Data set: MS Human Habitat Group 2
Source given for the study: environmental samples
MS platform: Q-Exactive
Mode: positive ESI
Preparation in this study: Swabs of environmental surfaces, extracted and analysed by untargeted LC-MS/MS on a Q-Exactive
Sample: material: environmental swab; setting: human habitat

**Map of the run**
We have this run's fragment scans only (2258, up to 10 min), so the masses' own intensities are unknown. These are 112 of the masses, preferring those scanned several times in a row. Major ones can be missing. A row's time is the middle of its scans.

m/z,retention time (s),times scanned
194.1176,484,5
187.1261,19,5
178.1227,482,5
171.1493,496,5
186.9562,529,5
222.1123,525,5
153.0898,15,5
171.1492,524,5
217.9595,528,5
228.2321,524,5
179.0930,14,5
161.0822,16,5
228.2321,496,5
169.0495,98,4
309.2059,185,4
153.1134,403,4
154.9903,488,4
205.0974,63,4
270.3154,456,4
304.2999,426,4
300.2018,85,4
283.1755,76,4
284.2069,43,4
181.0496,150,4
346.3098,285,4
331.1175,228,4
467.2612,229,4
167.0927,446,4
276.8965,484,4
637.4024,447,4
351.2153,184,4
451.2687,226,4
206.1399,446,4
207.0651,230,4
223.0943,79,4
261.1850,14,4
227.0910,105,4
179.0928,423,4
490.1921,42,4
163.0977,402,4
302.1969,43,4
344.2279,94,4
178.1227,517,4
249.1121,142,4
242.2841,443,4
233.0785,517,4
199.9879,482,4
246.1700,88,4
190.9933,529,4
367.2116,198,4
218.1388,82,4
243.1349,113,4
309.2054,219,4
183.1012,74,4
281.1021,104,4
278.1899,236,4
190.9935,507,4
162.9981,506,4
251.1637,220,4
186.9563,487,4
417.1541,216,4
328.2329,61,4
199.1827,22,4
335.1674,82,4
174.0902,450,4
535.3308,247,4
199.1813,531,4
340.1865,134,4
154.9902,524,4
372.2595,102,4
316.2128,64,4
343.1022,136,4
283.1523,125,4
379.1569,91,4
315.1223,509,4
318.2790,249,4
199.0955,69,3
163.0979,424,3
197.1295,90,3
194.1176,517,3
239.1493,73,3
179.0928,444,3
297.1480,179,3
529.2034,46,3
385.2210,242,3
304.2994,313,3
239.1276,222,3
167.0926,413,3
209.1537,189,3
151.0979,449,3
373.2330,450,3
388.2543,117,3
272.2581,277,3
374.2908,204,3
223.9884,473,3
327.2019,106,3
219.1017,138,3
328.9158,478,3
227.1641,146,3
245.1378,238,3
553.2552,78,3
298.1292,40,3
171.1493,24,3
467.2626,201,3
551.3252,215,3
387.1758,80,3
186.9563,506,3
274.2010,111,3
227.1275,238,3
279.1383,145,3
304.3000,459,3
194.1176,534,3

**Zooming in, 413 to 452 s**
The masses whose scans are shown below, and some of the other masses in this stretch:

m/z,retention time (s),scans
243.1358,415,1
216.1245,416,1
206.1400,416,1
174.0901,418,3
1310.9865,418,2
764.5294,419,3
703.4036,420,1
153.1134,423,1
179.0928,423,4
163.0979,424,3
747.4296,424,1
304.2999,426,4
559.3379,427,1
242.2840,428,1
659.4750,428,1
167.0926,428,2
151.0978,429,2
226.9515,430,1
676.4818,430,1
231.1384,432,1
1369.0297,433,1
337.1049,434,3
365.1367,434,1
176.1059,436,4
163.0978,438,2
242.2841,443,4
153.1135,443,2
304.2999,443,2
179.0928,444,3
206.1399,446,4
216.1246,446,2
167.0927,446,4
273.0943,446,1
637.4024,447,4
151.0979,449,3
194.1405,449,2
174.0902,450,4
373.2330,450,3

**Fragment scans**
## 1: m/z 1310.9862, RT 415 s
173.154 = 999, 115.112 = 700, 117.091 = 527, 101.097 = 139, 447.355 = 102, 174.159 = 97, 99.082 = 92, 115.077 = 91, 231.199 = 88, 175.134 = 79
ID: Fragments with one fitting formula: 117.091 C6H13O2+, 115.112 C7H15O+.

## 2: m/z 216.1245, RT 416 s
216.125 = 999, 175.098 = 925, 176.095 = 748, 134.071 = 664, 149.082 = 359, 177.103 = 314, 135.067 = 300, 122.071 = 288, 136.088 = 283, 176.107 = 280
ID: Ion formula probably C11H14N5+. This spectrum alone may not be enough to confirm it.

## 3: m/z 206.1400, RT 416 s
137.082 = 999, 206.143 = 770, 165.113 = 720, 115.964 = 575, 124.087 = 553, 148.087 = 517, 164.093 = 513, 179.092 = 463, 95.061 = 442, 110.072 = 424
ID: Mass differences fit C3H6 to 164.093. Fragments with one fitting formula: 148.087 C8H10N3+, 95.061 C5H7N2+.

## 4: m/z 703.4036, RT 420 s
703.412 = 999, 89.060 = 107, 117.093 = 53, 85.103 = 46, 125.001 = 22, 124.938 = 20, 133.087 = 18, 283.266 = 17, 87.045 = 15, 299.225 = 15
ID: Fragments with one fitting formula: 89.060 C4H9O2+. Possible markers: 89.060 (polyethylene glycol unit).

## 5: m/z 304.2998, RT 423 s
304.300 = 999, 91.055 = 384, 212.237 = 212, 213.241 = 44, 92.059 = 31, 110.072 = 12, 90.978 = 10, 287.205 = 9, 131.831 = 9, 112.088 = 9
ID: [M]+ of C21H38N; probably Benzododecinium, CCCCCCCCCCCC[N+](C)(C)Cc1ccccc1 or a near isomer. (p = 0.90). Likely class: Benzene and substituted derivatives. This scan alone may not settle the call.
Fragment ions:
  304.300: precursor
  212.237: C14H30N+ loss of C7H8
  91.055: C7H7+

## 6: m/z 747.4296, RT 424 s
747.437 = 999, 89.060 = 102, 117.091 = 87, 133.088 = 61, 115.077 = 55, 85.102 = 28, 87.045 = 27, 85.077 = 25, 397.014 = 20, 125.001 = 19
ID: Ion formula probably C41H63O12+.

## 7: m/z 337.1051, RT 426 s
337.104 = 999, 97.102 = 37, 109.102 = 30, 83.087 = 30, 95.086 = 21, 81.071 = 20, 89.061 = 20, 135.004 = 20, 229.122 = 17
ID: Ion formula probably C18H18NaO5+. (p = 0.51).
Fragment ions:
  337.104: precursor
  229.122: C15H17O2+
  109.102: C8H13+
  97.102: C7H13+
  95.086: C7H11+
  81.071: C6H9+

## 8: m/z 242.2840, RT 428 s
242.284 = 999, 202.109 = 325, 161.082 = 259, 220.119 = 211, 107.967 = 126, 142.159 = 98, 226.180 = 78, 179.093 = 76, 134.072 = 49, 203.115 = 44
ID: Ion formula probably C16H36N+.

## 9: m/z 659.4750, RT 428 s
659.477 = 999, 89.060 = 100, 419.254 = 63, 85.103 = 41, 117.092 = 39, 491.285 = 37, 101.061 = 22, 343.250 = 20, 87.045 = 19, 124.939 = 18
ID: Fragments with one fitting formula: 101.061 C5H9O2+, 89.060 C4H9O2+. Possible markers: 89.060 (polyethylene glycol unit).

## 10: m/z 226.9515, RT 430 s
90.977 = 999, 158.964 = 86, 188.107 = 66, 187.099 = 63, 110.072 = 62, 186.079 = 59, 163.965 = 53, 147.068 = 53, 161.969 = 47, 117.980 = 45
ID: Reads as salt cluster ion. (p = 0.97)

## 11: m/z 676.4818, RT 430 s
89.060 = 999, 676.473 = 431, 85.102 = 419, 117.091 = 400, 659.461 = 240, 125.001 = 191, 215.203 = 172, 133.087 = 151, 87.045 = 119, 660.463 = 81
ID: Fragments with one fitting formula: 133.087 C6H13O3+, 117.091 C6H13O2+, 89.060 C4H9O2+, 87.045 C4H7O2+, 85.102 C6H13+. Possible markers: 133.087 (polyethylene glycol unit), 89.060 (polyethylene glycol unit).

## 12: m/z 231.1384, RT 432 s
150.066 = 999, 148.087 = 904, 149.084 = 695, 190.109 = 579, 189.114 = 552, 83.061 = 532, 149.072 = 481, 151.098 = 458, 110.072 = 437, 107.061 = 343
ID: Fragments with one fitting formula: 83.061 C4H7N2+.

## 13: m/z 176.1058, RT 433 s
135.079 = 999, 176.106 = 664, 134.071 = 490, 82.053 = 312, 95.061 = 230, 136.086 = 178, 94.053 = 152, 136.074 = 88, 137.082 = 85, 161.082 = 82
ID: Fragments with one fitting formula: 136.086 C7H10N3+, 134.071 C7H8N3+.

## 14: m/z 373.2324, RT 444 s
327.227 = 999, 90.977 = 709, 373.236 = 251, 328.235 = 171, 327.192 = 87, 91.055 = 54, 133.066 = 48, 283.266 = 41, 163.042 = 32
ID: Mass differences fit CH2O2 to 327.227. Fragments with one fitting formula: 91.055 C7H7+.

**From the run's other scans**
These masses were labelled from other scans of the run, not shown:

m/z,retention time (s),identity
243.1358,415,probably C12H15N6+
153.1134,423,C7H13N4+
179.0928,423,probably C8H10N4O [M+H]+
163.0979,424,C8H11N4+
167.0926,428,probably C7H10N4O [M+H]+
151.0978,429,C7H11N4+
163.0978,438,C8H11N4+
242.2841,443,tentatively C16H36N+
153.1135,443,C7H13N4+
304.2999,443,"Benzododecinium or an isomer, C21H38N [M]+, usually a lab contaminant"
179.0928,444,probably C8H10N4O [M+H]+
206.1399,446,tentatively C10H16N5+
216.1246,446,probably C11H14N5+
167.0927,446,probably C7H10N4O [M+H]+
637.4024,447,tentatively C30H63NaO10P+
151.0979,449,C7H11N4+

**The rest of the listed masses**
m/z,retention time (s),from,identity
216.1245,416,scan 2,tentatively C11H14N5+
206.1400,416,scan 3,no label
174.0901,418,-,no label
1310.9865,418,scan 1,no label
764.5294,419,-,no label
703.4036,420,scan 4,no label
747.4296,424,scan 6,tentatively C41H63O12+
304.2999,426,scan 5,"likely Benzododecinium or an isomer, C21H38N [M]+, usually a lab contaminant"
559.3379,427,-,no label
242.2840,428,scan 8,tentatively C16H36N+
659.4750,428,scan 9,no label
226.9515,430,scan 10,probably a salt cluster ion
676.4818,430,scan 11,no label
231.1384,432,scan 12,no label
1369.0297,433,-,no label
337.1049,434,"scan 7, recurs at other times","tentatively C18H18NaO5+ (perhaps background, or a peak's tail)"
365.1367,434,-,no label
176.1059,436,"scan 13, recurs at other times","no label (perhaps background, or a peak's tail)"
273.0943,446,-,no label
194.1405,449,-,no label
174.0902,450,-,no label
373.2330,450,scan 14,no label